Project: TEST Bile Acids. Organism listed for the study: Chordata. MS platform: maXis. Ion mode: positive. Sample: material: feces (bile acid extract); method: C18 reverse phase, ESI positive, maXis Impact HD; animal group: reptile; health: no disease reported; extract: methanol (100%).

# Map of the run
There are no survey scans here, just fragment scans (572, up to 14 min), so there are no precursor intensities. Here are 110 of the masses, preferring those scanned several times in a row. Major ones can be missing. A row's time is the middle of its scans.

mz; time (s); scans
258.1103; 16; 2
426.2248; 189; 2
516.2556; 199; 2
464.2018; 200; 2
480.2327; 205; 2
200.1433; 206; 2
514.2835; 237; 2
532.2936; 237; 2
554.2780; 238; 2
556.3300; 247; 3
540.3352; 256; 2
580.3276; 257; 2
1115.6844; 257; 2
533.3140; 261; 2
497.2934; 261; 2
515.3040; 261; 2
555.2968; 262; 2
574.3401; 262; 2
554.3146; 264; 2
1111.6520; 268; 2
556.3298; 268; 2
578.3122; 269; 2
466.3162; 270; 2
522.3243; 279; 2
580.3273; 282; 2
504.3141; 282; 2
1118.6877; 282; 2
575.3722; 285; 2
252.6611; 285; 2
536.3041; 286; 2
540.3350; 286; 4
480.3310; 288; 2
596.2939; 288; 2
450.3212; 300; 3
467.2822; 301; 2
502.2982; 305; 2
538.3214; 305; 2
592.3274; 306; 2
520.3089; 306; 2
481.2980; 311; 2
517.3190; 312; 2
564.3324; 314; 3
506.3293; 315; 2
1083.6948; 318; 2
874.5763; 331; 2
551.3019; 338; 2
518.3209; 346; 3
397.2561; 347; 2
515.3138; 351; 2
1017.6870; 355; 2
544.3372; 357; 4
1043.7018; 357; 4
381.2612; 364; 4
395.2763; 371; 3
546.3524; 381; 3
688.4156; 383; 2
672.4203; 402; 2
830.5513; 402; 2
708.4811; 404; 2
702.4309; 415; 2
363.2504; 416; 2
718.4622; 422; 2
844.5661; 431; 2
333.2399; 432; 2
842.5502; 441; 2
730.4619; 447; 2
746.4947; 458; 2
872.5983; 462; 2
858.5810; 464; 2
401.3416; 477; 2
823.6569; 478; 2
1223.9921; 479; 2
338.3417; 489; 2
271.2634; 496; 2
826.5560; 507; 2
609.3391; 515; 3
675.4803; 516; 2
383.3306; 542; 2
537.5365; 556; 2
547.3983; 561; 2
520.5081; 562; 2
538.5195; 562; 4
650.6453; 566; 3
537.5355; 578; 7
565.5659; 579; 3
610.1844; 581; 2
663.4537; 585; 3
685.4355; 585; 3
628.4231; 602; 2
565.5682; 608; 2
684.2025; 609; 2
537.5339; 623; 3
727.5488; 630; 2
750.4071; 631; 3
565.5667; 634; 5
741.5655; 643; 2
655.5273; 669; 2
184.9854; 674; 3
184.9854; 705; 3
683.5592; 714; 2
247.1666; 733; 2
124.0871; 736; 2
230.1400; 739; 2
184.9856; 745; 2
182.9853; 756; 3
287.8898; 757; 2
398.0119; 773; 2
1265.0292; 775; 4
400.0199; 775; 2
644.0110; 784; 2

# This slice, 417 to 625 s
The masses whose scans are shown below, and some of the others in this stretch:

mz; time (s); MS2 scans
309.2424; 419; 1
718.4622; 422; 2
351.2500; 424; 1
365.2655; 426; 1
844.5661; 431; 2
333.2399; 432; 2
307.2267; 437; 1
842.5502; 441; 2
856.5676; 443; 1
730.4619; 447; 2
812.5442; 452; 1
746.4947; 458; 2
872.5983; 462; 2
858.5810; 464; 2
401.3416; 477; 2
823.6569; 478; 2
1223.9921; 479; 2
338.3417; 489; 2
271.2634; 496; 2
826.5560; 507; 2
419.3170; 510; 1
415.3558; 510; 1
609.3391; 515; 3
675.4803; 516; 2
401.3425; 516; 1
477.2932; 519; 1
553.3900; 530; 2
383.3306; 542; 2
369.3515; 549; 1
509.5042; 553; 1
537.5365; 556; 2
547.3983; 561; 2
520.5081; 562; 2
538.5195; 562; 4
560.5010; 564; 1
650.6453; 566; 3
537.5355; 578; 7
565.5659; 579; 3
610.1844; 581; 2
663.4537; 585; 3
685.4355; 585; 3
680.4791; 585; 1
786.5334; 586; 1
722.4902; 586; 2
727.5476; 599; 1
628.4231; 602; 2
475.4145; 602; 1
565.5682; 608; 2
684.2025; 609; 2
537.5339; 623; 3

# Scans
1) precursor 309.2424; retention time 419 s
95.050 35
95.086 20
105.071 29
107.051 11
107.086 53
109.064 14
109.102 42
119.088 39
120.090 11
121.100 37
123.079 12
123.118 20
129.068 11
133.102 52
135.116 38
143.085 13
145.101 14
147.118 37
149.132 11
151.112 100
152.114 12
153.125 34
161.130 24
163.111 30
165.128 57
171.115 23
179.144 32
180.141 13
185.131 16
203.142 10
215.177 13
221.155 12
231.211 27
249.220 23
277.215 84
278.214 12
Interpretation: Neutral losses: CH4O to 277.215. Small ions: 165.128 C11H17O+, 151.112 C10H15O+, 149.132 C11H17+, 109.064 C7H9O+, 107.086 C8H11+, 95.086 C7H11+. Ranked ion formulas (unconfirmed): C19H33O3+ 0.30. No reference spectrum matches.

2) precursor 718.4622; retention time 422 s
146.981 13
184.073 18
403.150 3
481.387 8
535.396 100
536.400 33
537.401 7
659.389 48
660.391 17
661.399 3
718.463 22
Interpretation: [M+Na]+ of C35H70NO10P; a weak lead is CCCCCCCCCCCCCCCC(=O)OCC(COP(=O)(O)OCC[N+](C)(C)C)OC(=O)CCCCCCCC(OC)OC or something close to it. (p = 0.54).
Peak assignments:
  146.981 C2H5NaO4P+
  535.396 C30H56NaO6+
  659.389 C32H61NaO10P+ loss of C3H9N
  718.463 C35H70NNaO10P+ (precursor)

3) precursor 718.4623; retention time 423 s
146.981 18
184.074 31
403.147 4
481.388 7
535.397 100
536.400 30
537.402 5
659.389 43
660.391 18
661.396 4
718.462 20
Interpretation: [M+Na]+ of C35H70NO10P; a weak lead is CCCCCCCCCCCCCCCC(=O)OCC(COP(=O)(O)OCC[N+](C)(C)C)OC(=O)CCCCCCCC(OC)OC or something close to it. (p = 0.55). Likely class: Glycerophospholipids.
Peak assignments:
  146.981 C2H5NaO4P+
  535.397 C30H56NaO6+
  659.389 C32H61NaO10P+ loss of C3H9N
  718.462 C35H70NNaO10P+ (precursor)

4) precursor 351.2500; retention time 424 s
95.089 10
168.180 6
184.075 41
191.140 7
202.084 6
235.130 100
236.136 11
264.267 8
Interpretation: No formula scored well. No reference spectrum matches.

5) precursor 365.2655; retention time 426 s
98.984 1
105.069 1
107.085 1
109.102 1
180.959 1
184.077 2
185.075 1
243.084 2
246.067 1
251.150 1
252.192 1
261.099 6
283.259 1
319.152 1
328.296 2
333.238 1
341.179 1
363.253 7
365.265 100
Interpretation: Small ions: 109.102 C8H13+, 107.085 C8H11+. No formula scored well. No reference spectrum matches.

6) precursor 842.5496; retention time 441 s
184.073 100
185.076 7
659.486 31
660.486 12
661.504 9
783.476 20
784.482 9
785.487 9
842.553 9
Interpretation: Best ion formula, uncertain: C43H82NNaO11P+. (p = 0.61). Likely class: Glycerophospholipids.
Peak assignments:
  783.476 C40H73NaO11P+ loss of C3H9N
  842.553 C43H82NNaO11P+ (precursor)

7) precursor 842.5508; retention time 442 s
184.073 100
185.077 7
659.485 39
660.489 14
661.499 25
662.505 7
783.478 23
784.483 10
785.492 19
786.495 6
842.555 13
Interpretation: Best ion formula, uncertain: C43H82NNaO11P+. (p = 0.61). Likely class: Glycerophospholipids.
Peak assignments:
  661.499 C38H70NaO7+
  783.478 C40H73NaO11P+ loss of C3H9N
  785.492 C40H75NaO11P+ loss of C3H7N
  842.555 C43H82NNaO11P+ (precursor)

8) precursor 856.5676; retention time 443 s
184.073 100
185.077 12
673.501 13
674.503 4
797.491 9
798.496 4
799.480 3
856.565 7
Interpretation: Best ion formula, uncertain: C44H84NNaO11P+. (p = 0.59).
Peak assignments:
  797.491 C41H75NaO11P+ loss of C3H9N
  856.565 C44H84NNaO11P+ (precursor)

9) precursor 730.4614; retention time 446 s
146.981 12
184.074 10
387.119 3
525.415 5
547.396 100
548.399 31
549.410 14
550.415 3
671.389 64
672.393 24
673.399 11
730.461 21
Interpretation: Tentatively the lipid PC 28:1;O2 (C36H70NO10P, [M+Na]+). (p = 0.97).
Peak assignments:
  146.981 C2H5NaO4P+
  525.415 C31H57O6+
  547.396 C31H56NaO6+
  671.389 C33H61NaO10P+ loss of C3H9N
  730.461 C36H70NNaO10P+ (precursor)

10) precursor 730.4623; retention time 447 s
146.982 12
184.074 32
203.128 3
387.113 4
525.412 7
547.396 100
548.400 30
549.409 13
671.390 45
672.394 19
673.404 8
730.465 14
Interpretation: Tentatively the lipid PC 28:1;O2 (C36H70NO10P, [M+Na]+). (p = 0.97).
Peak assignments:
  146.982 C2H5NaO4P+
  525.412 C29H58NaO6+
  547.396 C31H56NaO6+
  671.390 C33H61NaO10P+ loss of C3H9N
  673.404 C33H63NaO10P+ loss of C3H7N
  730.465 C36H70NNaO10P+ (precursor)

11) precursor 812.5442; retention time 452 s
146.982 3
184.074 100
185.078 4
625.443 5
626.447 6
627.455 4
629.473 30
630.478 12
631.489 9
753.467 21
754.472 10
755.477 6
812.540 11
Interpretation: Best ion formula, uncertain: C42H80NNaO10P+. (p = 0.62). Likely class: Glycerophospholipids.
Peak assignments:
  625.443 C32H66O9P+
  631.489 C37H68NaO6+
  753.467 C39H71NaO10P+ loss of C3H9N
  812.540 C42H80NNaO10P+ (precursor)

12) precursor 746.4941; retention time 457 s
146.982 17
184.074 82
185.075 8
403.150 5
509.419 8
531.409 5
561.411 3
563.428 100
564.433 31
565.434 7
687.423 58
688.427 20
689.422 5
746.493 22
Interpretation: Best ion formula, uncertain: C37H74NNaO10P+. (p = 0.62).
Structure candidates for C37H74NO10P [M+Na]+, most likely first:
  CCCCCCCCCCCCCCCCCC(=O)OCC(COP(=O)([O-])OCC[N+](C)(C)C)OC(=O)CCCCCCCC(OC)OC (in silico), p=0.18
  something else, p=0.82
Peak assignments:
  146.982 C2H5NaO4P+
  687.423 C34H65NaO10P+ loss of C3H9N
  746.493 C37H74NNaO10P+ (precursor)

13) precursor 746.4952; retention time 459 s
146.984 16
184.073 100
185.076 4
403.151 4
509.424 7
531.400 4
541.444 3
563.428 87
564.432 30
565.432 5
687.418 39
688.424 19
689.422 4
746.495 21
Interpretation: Best ion formula, uncertain: C37H74NNaO10P+. (p = 0.62).
Peak assignments:
  146.984 C4H4O4P+
  687.418 C34H65NaO10P+ loss of C3H9N
  746.495 C37H74NNaO10P+ (precursor)

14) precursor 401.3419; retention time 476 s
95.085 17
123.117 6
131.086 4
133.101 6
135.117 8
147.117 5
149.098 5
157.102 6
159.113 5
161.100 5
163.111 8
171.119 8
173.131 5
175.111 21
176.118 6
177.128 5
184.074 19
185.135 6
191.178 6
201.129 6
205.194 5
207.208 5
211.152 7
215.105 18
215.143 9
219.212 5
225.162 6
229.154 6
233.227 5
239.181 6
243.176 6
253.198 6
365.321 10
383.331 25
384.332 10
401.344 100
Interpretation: Neutral losses: H2O to 383.331, 2 H2O to 365.321. Small ions: 147.117 C11H15+, 135.117 C10H15+, 133.101 C10H13+, 123.117 C9H15+, 95.085 C7H11+. No formula scored well. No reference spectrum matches.

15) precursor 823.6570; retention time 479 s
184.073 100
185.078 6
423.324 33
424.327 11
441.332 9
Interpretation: No formula scored well. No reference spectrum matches.

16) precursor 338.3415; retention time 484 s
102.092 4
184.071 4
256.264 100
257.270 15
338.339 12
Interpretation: The ion is C22H44NO+. This scan alone may not settle the call. (p = 0.94).
Structure candidates for C22H43NO [M+H]+, most likely first:
  N-cyclohexylhexadecanamide, CCCCCCCCCCCCCCCC(=O)NC1CCCCC1, p=0.18
  something else, p=0.82
Peak assignments:
  256.264 C16H34NO+ loss of C6H10
  338.339 C22H44NO+ (precursor)

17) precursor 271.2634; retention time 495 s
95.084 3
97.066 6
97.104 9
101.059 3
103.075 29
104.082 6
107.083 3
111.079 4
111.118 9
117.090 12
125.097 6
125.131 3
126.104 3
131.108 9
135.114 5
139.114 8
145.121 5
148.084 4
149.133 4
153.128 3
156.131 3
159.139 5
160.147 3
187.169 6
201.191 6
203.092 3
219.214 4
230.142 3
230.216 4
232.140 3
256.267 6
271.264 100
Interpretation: [M+H]+ of C17H34O2; a weak lead is Methyl hexadecanoate, CCCCCCCCCCCCCCCC(=O)OC or something close to it.

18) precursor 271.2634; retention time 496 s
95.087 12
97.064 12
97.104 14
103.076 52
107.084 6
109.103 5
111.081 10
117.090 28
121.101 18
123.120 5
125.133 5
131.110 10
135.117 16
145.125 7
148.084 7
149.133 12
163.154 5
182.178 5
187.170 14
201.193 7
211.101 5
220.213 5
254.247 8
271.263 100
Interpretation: [M+H]+ of C17H34O2; a weak lead is Methyl hexadecanoate, CCCCCCCCCCCCCCCC(=O)OC or something close to it. This scan alone may not settle the call. (p = 0.54).
Peak assignments:
  97.064 C6H9O+
  103.076 C5H11O2+
  111.081 C7H11O+
  117.090 C6H13O2+
  121.101 C9H13+
  125.133 C9H17+
  135.117 C10H15+
  149.133 C11H17+
  187.170 C11H23O2+ loss of C6H12
  271.263 C17H35O2+ (precursor)

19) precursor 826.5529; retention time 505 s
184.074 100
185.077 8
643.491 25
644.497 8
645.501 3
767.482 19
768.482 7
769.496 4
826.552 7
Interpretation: No formula scored well. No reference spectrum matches. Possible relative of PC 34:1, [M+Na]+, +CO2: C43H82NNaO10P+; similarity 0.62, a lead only.

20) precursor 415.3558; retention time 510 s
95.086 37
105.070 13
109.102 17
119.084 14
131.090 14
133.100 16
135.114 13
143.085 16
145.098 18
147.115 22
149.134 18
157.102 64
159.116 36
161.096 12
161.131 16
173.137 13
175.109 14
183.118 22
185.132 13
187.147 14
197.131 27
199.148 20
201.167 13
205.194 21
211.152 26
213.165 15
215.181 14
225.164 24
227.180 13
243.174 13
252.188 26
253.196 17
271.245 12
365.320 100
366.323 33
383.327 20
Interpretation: Small ions: 105.070 C8H9+, 95.086 C7H11+. No formula scored well. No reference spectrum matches.

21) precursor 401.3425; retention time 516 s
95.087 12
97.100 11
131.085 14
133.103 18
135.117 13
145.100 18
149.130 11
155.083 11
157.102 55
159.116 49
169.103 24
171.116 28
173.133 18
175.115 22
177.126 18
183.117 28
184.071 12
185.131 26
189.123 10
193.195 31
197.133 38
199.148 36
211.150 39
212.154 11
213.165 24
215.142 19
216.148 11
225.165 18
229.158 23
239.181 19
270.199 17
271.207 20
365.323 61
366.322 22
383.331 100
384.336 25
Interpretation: The ion is C27H45O2+.

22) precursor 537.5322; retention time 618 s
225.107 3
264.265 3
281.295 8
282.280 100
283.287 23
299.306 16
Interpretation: [M+H]+ of C34H68N2O2; a weak lead is N-[2-(hexadecanoylamino)ethyl]hexadecanamide, CCCCCCCCCCCCCCCC(=O)NCCNC(=O)CCCCCCCCCCCCCCC or something close to it. (p = 0.50). Likely class: Fatty Acyls.
Structure candidates for C34H68N2O2 [M+H]+, most likely first:
  N-[2-(hexadecanoylamino)ethyl]hexadecanamide, CCCCCCCCCCCCCCCC(=O)NCCNC(=O)CCCCCCCCCCCCCCC, p=0.39
  something else, p=0.61
Peak assignments:
  281.295 C18H37N2+
  282.280 C18H36NO+
  299.306 C18H39N2O+

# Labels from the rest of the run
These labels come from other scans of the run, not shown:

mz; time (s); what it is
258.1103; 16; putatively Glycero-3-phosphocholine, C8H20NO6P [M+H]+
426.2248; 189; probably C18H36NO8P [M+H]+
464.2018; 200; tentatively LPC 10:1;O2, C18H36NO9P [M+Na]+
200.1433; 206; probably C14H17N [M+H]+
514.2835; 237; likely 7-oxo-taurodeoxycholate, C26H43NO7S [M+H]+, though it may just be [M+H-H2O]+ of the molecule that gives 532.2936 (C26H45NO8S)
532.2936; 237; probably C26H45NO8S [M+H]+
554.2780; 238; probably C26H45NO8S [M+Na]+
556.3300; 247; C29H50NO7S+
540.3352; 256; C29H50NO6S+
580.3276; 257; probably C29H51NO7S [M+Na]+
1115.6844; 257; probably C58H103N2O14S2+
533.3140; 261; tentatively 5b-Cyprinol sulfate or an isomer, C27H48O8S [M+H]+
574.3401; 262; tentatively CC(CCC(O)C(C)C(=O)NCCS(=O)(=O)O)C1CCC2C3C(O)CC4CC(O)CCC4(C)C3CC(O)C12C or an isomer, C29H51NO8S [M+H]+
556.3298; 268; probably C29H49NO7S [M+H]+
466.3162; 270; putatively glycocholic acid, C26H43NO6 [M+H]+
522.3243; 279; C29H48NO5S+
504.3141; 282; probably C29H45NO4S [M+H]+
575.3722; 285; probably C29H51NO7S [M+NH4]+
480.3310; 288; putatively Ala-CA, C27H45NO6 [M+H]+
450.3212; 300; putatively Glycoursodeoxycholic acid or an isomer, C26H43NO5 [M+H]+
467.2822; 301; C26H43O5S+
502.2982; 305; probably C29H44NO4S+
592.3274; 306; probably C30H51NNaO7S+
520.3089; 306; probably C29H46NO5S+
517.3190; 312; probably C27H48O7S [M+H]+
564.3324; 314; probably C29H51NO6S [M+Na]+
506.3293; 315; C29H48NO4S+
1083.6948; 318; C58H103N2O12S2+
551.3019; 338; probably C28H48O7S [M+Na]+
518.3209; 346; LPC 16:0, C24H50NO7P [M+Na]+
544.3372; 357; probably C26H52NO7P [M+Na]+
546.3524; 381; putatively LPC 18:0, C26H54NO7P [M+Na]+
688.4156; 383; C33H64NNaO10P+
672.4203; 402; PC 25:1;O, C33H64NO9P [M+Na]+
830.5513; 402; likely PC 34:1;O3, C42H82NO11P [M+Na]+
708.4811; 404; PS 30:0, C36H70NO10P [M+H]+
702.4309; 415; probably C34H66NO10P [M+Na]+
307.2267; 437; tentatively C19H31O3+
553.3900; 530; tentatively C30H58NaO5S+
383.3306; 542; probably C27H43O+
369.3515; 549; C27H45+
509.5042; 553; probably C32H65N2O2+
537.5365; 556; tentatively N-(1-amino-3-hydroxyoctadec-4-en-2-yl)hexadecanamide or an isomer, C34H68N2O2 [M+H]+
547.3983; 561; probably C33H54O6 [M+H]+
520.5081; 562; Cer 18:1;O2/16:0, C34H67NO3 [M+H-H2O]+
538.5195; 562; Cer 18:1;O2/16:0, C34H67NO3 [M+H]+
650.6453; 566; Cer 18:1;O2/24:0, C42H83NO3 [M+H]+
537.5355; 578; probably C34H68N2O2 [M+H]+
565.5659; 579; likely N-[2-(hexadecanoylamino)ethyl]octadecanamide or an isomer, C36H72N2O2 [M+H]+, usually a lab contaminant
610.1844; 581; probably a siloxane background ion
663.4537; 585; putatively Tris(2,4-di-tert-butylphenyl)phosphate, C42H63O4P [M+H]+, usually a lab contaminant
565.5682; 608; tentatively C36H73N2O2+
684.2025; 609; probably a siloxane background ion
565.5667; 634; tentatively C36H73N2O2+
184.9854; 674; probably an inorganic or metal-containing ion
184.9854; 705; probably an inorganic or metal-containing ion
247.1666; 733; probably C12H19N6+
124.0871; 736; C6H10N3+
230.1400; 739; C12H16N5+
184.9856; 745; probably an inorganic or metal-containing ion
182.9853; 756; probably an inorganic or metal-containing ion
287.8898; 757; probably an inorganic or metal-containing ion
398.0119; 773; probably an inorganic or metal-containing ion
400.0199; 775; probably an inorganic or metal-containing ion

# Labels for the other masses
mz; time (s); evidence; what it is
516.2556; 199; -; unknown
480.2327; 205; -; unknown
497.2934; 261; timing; probably [M+H-2H2O]+ of the molecule that gives 533.3140 (tentatively 5b-Cyprinol sulfate or an isomer)
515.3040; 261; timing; probably [M+H-H2O]+ of the molecule that gives 533.3140 (tentatively 5b-Cyprinol sulfate or an isomer)
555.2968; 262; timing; probably [M+Na]+ of the molecule that gives 533.3140 (tentatively 5b-Cyprinol sulfate or an isomer)
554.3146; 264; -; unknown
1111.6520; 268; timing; probably [2M+H]+ of the molecule that gives 556.3298 (C29H49NO7S)
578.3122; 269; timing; probably [M+Na]+ of the molecule that gives 556.3298 (C29H49NO7S)
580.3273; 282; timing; probably [M+Na]+ of the molecule that gives 575.3722 (C29H51NO7S)
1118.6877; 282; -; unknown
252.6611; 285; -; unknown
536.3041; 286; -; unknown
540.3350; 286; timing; probably [M+H-H2O]+ of the molecule that gives 575.3722 (C29H51NO7S)
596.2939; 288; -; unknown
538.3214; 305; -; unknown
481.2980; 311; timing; probably [M+H-2H2O]+ of the molecule that gives 517.3190 (C27H48O7S)
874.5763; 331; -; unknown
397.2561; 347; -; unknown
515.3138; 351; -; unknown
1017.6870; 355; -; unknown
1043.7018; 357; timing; probably [2M+H]+ of the molecule that gives 544.3372 (C26H52NO7P)
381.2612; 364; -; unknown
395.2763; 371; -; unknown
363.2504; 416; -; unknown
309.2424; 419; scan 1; unknown
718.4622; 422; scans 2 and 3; tentatively CCCCCCCCCCCCCCCC(=O)OCC(COP(=O)(O)OCC[N+](C)(C)C)OC(=O)CCCCCCCC(OC)OC or an isomer, C35H70NO10P [M+Na]+
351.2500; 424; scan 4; unknown
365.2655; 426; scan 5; unknown
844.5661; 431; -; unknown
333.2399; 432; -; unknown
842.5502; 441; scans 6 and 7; tentatively C43H82NNaO11P+
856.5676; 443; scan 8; tentatively C44H84NNaO11P+
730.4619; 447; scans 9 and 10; tentatively PC 28:1;O2, C36H70NO10P [M+Na]+
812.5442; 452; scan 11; tentatively C42H80NNaO10P+
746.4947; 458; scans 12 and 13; tentatively C37H74NNaO10P+
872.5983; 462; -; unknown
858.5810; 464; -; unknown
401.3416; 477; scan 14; unknown
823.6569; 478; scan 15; unknown
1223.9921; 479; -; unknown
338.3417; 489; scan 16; probably C22H44NO+
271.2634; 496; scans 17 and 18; tentatively Methyl hexadecanoate or an isomer, C17H34O2 [M+H]+
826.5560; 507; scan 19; unknown
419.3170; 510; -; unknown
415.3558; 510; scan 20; unknown
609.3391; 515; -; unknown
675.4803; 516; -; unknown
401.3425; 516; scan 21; probably C27H45O2+
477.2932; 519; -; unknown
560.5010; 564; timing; probably [M+Na]+ of the molecule that gives 538.5195 (Cer 18:1;O2/16:0)
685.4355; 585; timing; probably [M+Na]+ of the molecule that gives 663.4537 (putatively Tris(2,4-di-tert-butylphenyl)phosphate), usually a lab contaminant
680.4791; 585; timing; probably [M+NH4]+ of the molecule that gives 663.4537 (putatively Tris(2,4-di-tert-butylphenyl)phosphate), usually a lab contaminant
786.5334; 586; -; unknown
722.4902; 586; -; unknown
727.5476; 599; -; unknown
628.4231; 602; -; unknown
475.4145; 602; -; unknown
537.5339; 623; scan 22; tentatively N-[2-(hexadecanoylamino)ethyl]hexadecanamide or an isomer, C34H68N2O2 [M+H]+, usually a lab contaminant
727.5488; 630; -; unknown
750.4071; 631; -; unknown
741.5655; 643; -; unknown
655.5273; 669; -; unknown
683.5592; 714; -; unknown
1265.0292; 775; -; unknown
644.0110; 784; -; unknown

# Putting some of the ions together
- At 261 s, 4 masses probably come from one molecule, tentatively 5b-Cyprinol sulfate or an isomer (C27H48O8S): 533.3140 [M+H]+, 555.2968 [M+Na]+, 515.3040 [M+H-H2O]+ and 497.2934 [M+H-2H2O]+.
- At 268 s, 3 masses probably come from one molecule, C29H49NO7S: 556.3298 [M+H]+, 578.3122 [M+Na]+ and 1111.6520 [2M+H]+.
- At 285 s, 3 masses probably come from one molecule, C29H51NO7S: 575.3722 [M+NH4]+, 580.3273 [M+Na]+ and 540.3350 [M+H-H2O]+.
- At 312 s, 2 masses probably come from one molecule, C27H48O7S: 517.3190 [M+H]+ and 481.2980 [M+H-2H2O]+.
- At 357 s, 2 masses probably come from one molecule, C26H52NO7P: 544.3372 [M+Na]+ and 1043.7018 [2M+H]+.
- At 562 s, 2 masses probably come from one molecule, Cer 18:1;O2/16:0 (C34H67NO3): 538.5195 [M+H]+ and 560.5010 [M+Na]+.
- At 585 s, 3 masses probably come from one molecule, putatively Tris(2,4-di-tert-butylphenyl)phosphate (C42H63O4P), usually a lab contaminant: 663.4537 [M+H]+, 685.4355 [M+Na]+ and 680.4791 [M+NH4]+.